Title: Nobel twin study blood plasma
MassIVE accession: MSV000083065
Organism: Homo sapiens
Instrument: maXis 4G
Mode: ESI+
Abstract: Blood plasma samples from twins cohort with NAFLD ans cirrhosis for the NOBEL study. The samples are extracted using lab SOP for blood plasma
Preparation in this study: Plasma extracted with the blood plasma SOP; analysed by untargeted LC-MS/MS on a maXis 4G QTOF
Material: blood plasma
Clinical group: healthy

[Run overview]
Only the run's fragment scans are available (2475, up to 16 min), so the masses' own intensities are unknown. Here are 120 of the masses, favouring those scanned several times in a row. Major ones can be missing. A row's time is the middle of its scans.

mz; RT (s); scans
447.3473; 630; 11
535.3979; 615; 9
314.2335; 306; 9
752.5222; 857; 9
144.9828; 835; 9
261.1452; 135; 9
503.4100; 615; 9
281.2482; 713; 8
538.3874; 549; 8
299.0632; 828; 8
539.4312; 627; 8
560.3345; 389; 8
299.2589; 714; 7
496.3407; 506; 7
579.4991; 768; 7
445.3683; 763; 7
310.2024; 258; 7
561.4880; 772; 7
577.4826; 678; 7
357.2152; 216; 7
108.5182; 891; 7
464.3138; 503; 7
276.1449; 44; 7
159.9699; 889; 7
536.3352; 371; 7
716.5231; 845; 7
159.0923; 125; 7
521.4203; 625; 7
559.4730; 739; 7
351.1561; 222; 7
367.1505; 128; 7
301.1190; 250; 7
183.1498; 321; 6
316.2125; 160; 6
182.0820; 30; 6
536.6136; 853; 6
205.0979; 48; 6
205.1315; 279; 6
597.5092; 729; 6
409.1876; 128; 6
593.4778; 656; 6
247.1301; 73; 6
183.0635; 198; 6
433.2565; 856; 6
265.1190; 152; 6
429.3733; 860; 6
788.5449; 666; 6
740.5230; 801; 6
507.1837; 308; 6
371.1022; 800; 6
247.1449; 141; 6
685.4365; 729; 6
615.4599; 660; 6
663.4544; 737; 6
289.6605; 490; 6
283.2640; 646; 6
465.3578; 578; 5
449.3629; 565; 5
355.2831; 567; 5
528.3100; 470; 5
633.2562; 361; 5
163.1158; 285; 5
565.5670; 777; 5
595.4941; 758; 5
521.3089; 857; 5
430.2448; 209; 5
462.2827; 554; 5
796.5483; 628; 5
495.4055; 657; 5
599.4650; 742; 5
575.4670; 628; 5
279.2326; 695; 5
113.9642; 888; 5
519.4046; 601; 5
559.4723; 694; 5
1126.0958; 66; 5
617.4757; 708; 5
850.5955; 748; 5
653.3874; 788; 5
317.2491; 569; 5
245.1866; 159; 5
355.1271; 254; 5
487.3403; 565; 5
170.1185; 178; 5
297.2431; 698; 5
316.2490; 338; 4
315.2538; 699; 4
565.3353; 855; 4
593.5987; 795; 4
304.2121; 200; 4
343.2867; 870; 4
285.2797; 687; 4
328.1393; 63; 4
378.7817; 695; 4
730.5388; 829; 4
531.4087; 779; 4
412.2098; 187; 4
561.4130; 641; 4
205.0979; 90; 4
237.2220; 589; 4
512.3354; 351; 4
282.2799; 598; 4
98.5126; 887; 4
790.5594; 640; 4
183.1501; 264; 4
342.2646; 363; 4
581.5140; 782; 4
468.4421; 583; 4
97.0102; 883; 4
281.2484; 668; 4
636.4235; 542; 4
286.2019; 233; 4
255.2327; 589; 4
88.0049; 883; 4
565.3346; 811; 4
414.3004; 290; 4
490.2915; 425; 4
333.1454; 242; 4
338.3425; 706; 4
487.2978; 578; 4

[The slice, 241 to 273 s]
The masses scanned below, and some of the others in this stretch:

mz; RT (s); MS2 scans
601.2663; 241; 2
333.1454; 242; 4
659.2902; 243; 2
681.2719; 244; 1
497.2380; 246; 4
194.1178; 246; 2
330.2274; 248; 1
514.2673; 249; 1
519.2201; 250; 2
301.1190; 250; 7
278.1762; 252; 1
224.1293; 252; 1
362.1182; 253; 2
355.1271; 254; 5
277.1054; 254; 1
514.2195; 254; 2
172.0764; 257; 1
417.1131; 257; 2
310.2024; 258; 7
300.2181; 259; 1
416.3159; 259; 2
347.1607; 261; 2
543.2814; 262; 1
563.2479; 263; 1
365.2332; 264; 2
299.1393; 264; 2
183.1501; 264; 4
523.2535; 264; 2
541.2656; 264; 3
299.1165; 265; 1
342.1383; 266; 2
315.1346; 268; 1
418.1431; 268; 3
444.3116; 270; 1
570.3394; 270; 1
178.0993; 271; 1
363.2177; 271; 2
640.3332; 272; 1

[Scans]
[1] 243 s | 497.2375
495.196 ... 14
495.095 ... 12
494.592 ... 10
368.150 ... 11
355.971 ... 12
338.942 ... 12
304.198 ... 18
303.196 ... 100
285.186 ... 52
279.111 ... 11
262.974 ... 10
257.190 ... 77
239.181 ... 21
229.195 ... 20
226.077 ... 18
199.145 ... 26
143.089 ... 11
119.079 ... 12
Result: Tentative composition C25H37O10+.
Assigned peaks: 368.150 = C18H24O8+•; 303.196 = C19H27O3+; 285.186 = C19H25O2+; 257.190 = C18H25O+; 239.181 = C18H23+

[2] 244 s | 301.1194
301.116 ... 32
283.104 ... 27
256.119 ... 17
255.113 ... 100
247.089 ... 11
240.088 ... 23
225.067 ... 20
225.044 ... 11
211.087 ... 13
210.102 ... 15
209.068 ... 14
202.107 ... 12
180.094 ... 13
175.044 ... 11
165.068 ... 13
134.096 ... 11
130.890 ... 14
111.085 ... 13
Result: C16H17N2O4+; most likely C16H16N2O4 as [M+H]+. No structure assigned.
Structure candidates for C16H16N2O4 [M+H]+, most likely first: CCc1c(C(=O)O)nc(OC)c2[nH]c3cccc(OC)c3c12, p=4%; CCc1c(C(=O)O)ncc2[nH]c3cc(OC)c(OC)cc3c12 (in silico), p=4%; 2-hydroxy-N-[2-(4-nitrophenyl)ethyl]-2-phenylacetamide, O=C(NCCc1ccc([N+](=O)[O-])cc1)C(O)c1ccccc1, p=4%; not listed, p=88%
Assigned peaks: 255.113 = C15H15N2O2+ loss of CH2O2; 247.089 = C16H11N2O+ loss of 3 H2O; 225.067 = C13H9N2O2+ loss of C3H8O2; 225.044 = C13H7NO3+•; 211.087 = C13H11N2O+ loss of C3H6O3; 210.102 = C10H14N2O3+•; 180.094 = C14H12+•; 134.096 = C9H12N+

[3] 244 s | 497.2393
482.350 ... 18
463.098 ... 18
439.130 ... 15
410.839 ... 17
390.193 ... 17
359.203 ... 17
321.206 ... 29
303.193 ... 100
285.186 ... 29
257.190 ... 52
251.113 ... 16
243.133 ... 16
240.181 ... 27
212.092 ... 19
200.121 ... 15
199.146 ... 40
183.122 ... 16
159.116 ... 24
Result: Ion formula C25H37O10+; adduct and structure open. This scan alone may not settle the call. Some main peaks are unassigned, so the spectrum may be mixed.

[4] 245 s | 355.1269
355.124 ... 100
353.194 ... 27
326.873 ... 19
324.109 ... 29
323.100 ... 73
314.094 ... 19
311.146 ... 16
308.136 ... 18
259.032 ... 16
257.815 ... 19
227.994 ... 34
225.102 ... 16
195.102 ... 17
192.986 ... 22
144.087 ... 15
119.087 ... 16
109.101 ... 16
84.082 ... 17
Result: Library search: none. No confident formula. Precursor loses CH4O to 323.100. Fragments with one fitting formula: 119.087 C9H11+, 109.101 C8H13+, 84.082 C5H10N+. Commonly read as 84.082 (lysine or pipecolate immonium), though other structures fit.

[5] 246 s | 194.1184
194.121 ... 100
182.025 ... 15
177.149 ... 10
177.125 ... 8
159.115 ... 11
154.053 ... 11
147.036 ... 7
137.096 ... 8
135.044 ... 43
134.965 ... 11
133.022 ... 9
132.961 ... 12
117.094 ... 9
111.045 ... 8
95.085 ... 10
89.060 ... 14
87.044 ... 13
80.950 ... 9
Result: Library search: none. No confident formula. Precursor loses C3H9N to 135.044. Fragments with one fitting formula: 111.045 C6H7O2+, 95.085 C7H11+, 89.060 C4H9O2+, 87.044 C4H7O2+. Commonly read as 89.060 (polyethylene glycol unit), though other structures fit.

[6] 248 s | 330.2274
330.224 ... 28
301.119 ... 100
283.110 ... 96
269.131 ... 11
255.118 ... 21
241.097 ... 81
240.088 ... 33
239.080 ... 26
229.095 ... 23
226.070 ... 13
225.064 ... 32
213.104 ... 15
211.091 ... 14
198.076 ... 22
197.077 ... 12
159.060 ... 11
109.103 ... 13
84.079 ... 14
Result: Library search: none. No confident formula.

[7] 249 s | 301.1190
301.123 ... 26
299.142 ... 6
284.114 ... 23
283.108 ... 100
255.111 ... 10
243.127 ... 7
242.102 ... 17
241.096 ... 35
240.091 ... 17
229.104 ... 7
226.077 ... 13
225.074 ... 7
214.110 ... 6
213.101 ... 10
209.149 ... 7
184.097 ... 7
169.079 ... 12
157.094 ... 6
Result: C16H17N2O4+; most likely C16H16N2O4 as [M+H]+. No structure assigned.
Assigned peaks: 301.123 = C16H17N2O4+ precursor; 283.108 = C16H15N2O3+ loss of H2O; 240.091 = C14H12N2O2+•

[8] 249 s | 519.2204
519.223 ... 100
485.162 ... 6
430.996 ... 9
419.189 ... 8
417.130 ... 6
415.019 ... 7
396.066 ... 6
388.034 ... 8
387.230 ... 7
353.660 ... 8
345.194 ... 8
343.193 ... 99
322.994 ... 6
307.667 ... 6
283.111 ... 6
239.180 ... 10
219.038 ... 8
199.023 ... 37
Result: Tentative composition C25H36NaO10+.
Assigned peaks: 519.223 = C25H36NaO10+ precursor; 419.189 = C17H32NaO10+; 343.193 = C21H27O4+; 199.023 = C6H8NaO6+

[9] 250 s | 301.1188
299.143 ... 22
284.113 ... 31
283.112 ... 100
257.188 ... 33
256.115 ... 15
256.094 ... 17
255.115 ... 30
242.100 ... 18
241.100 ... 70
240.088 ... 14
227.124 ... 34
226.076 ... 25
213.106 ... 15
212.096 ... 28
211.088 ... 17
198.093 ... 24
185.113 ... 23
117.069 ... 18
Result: C16H17N2O4+; most likely C16H16N2O4 as [M+H]+. No structure assigned.

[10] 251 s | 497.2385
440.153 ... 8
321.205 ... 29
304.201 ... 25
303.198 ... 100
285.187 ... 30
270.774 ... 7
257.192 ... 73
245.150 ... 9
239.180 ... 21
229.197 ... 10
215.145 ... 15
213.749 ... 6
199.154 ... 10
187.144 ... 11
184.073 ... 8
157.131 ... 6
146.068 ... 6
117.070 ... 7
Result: Ion formula C25H37O10+; adduct and structure open.
Assigned peaks: 303.198 = C19H27O3+; 285.187 = C19H25O2+; 257.192 = C18H25O+; 239.180 = C18H23+; 229.197 = C17H25+; 215.145 = C15H19O+; 117.070 = C9H9+

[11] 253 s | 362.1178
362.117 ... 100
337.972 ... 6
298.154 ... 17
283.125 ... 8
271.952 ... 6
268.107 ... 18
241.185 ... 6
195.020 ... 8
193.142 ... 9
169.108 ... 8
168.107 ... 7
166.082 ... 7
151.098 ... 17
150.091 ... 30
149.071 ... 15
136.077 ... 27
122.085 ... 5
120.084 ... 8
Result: Tentatively Omeprazole sulfone, COc1ccc2nc(S(=O)(=O)Cc3ncc(C)c(OC)c3C)[nH]c2c1 (C17H19N3O4S, [M+H]+).

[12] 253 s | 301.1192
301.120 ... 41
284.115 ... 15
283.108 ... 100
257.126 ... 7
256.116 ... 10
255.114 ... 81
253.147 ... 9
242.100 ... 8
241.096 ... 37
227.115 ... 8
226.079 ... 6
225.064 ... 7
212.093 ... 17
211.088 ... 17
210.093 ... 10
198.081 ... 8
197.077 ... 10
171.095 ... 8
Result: Ion formula C16H17N2O4+; adduct and structure open. This scan alone may not settle the call.
Assigned peaks: 301.120 = C16H17N2O4+ precursor; 283.108 = C16H15N2O3+ loss of H2O; 255.114 = C15H15N2O2+ loss of CH2O2; 212.093 = C10H14NO4+ loss of C6H3N; 211.088 = C13H11N2O+ loss of C3H6O3; 210.093 = C14H12NO+ loss of C2H5NO3

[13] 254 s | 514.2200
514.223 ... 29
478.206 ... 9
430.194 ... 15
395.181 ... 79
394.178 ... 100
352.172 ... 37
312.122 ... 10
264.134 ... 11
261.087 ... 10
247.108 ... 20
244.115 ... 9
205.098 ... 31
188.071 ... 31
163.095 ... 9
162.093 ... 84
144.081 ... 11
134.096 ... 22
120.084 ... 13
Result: C26H32N3O8+; most likely C26H31N3O8 as [M+H]+. No structure assigned. This scan alone may not settle the call.
Structure candidates for C26H31N3O8 [M+H]+, most likely first: O=C(O)C(Cc1c[nH]c2ccccc12)NC(=O)C(Cc1ccccc1)NC1OC(CO)C(O)C(O)C1O (in silico), p=12%; not listed, p=88%
Assigned peaks: 514.223 = C26H32N3O8+ precursor; 395.181 = C19H27N2O7+; 394.178 = C22H24N3O4+; 312.122 = C13H18N3O6+; 261.087 = C13H13N2O4+; 247.108 = C13H15N2O3+; 244.115 = C6H18N3O7+; 205.098 = C11H13N2O2+; 188.071 = C11H10NO2+; 162.093 = C10H12NO+; 144.081 = C10H10N+; 134.096 = C9H12N+

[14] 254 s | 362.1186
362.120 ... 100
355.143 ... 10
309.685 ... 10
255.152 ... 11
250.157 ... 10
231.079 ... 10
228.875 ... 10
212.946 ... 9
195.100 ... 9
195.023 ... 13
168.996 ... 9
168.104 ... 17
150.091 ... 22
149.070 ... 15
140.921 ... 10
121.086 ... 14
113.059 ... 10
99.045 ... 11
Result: Tentative composition C17H20N3O4S+.

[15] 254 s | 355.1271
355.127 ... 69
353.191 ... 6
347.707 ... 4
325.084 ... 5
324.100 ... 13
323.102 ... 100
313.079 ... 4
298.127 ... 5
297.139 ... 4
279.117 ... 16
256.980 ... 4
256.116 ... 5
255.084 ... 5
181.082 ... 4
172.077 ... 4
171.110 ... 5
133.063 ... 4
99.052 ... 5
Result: Tentative composition C17H20N2NaO5+. Another ion of the same compound would help confirm this.
Assigned peaks: 355.127 = C17H20N2NaO5+ precursor; 323.102 = C16H16N2NaO4+ loss of CH4O; 181.082 = C5H13N2O5+

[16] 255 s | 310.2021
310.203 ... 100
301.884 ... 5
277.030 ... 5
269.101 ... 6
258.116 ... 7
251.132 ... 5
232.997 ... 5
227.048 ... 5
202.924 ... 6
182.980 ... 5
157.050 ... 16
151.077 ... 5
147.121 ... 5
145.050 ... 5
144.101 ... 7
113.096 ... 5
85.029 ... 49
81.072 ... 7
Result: Ion formula C17H28NO4+; adduct and structure open.
Assigned peaks: 310.203 = C17H28NO4+ precursor; 157.050 = C7H9O4+; 151.077 = C9H11O2+; 145.050 = C6H9O4+; 85.029 = C4H5O2+

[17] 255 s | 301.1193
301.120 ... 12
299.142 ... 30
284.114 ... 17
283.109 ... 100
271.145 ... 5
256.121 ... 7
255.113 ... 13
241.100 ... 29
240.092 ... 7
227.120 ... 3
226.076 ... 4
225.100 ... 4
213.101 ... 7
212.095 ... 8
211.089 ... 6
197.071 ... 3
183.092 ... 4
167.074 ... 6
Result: C16H17N2O4+; most likely C16H16N2O4 as [M+H]+. No structure assigned.
Assigned peaks: 301.120 = C16H17N2O4+ precursor; 283.109 = C16H15N2O3+ loss of H2O; 255.113 = C15H15N2O2+ loss of CH2O2

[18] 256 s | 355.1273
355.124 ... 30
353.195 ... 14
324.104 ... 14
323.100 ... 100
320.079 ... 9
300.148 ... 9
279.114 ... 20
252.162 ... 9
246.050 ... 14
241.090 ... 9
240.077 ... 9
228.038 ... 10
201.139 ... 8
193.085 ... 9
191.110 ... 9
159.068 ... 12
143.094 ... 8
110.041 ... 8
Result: Tentative composition C17H20N2NaO5+. Another ion of the same compound would help confirm this.
Assigned peaks: 355.124 = C17H20N2NaO5+ precursor; 323.100 = C16H16N2NaO4+ loss of CH4O; 279.114 = C17H15N2O2+; 246.050 = C11H11NaO5+•; 201.139 = C13H17N2+; 193.085 = C9H14NaO3+; 159.068 = C10H9NO+•

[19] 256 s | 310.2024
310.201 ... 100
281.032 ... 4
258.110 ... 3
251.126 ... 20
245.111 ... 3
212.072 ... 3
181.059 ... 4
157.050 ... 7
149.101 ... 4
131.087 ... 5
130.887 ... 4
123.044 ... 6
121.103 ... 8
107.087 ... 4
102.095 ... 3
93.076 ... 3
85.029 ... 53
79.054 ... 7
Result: Ion formula C17H28NO4+; adduct and structure open. Class: Fatty Acyls.
Assigned peaks: 310.201 = C17H28NO4+ precursor; 157.050 = C7H9O4+; 131.087 = C10H11+; 107.087 = C8H11+; 85.029 = C4H5O2+; 79.054 = C6H7+

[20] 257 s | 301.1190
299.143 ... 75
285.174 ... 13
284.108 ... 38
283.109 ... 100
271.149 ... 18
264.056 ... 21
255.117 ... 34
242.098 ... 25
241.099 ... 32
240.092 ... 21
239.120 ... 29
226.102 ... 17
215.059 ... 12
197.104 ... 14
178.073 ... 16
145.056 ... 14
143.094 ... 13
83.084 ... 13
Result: C16H17N2O4+; most likely C16H16N2O4 as [M+H]+. No structure assigned.

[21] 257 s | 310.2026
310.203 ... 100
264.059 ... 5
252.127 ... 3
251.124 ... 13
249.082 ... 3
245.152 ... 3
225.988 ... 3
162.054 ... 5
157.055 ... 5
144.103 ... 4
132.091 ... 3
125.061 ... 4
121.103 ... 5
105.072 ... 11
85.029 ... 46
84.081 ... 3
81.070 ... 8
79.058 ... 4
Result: Ion formula C17H28NO4+; adduct and structure open. Class: Fatty Acyls.
Assigned peaks: 310.203 = C17H28NO4+ precursor; 144.103 = C7H14NO2+; 121.103 = C9H13+; 85.029 = C4H5O2+; 84.081 = C5H10N+; 81.070 = C6H9+

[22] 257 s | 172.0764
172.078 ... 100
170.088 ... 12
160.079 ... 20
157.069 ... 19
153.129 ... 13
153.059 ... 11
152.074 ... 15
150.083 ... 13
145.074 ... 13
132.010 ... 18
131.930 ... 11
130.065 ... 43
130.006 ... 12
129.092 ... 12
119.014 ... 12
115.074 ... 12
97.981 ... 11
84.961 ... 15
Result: Tentative composition C11H10NO+. Another ion of the same compound would help confirm this. Some main peaks are unassigned, so the spectrum may be mixed.

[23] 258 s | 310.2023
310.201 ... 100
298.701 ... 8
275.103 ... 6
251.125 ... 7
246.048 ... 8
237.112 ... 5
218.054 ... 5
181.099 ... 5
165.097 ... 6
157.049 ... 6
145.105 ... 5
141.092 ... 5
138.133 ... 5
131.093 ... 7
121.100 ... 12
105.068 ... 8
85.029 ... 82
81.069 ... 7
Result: Ion formula C17H28NO4+; adduct and structure open.
Assigned peaks: 310.201 = C17H28NO4+ precursor; 141.092 = C8H13O2+; 85.029 = C4H5O2+; 81.069 = C6H9+

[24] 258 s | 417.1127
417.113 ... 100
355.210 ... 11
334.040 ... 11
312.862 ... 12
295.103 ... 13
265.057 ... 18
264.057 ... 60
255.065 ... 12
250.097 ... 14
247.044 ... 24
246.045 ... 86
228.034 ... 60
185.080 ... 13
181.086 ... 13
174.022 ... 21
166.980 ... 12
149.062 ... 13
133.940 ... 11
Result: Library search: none. No confident formula.

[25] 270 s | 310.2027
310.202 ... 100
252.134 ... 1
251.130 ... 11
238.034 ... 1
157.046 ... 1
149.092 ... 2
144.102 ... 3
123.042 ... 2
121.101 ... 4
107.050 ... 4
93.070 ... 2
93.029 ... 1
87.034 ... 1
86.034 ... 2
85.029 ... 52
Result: acylcarnitine; CAR 10:3; C17H27NO4; [M+H]+. The chain is known only by its carbons and double bonds.
Assigned peaks: 310.202 = C17H28NO4+ precursor; 251.130 = C14H19O4+ loss of C3H9N; 144.102 = C7H14NO2+; 121.101 = C9H13+; 107.050 = C7H7O+; 85.029 = C4H5O2+

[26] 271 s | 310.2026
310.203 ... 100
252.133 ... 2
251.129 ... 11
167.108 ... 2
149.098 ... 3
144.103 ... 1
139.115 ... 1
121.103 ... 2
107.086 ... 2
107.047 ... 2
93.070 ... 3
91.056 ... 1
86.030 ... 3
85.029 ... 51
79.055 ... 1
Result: Fragments are those of a acylcarnitine. Mass fits CAR 10:3, C17H27NO4, as [M+H]+. The chain is known only by its carbons and double bonds.
Assigned peaks: 310.203 = C17H28NO4+ precursor; 251.129 = C14H19O4+ loss of C3H9N; 149.098 = C10H13O+; 93.070 = C7H9+; 85.029 = C4H5O2+

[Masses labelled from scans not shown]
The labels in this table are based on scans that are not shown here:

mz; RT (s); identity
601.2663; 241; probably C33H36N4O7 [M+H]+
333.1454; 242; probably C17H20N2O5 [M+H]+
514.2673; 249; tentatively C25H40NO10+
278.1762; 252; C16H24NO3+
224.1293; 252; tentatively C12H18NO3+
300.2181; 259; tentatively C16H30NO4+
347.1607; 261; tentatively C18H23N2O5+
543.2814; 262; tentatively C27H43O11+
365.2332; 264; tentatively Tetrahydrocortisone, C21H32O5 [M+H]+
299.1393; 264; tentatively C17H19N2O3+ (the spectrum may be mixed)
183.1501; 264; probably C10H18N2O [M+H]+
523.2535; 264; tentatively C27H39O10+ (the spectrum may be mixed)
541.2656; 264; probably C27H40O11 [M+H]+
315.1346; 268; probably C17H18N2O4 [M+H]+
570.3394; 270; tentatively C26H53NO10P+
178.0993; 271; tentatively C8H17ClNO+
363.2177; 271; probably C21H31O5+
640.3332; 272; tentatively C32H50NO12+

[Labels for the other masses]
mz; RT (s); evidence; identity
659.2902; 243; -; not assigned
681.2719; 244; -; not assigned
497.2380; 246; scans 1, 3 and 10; tentatively C25H37O10+
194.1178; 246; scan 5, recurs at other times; not assigned (perhaps background, or a peak's tail)
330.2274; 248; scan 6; not assigned
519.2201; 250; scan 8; tentatively C25H36NaO10+
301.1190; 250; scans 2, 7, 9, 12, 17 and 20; probably C16H16N2O4 [M+H]+
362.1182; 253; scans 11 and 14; tentatively Omeprazole sulfone, C17H19N3O4S [M+H]+
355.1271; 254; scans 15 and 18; tentatively C17H20N2NaO5+
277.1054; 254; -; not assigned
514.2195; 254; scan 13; probably C26H31N3O8 [M+H]+
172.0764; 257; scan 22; tentatively C11H10NO+ (the spectrum may be mixed)
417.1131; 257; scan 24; not assigned
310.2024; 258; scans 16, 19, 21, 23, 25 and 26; CAR 10:3, C17H27NO4 [M+H]+
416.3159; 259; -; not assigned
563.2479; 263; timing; probably [M+Na]+ of the molecule that gives 541.2656 (C27H40O11)
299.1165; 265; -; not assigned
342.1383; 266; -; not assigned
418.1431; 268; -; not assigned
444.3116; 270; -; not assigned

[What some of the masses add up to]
- At 264 s, 2 masses probably come from one molecule, C27H40O11: 541.2656 [M+H]+ and 563.2479 [M+Na]+.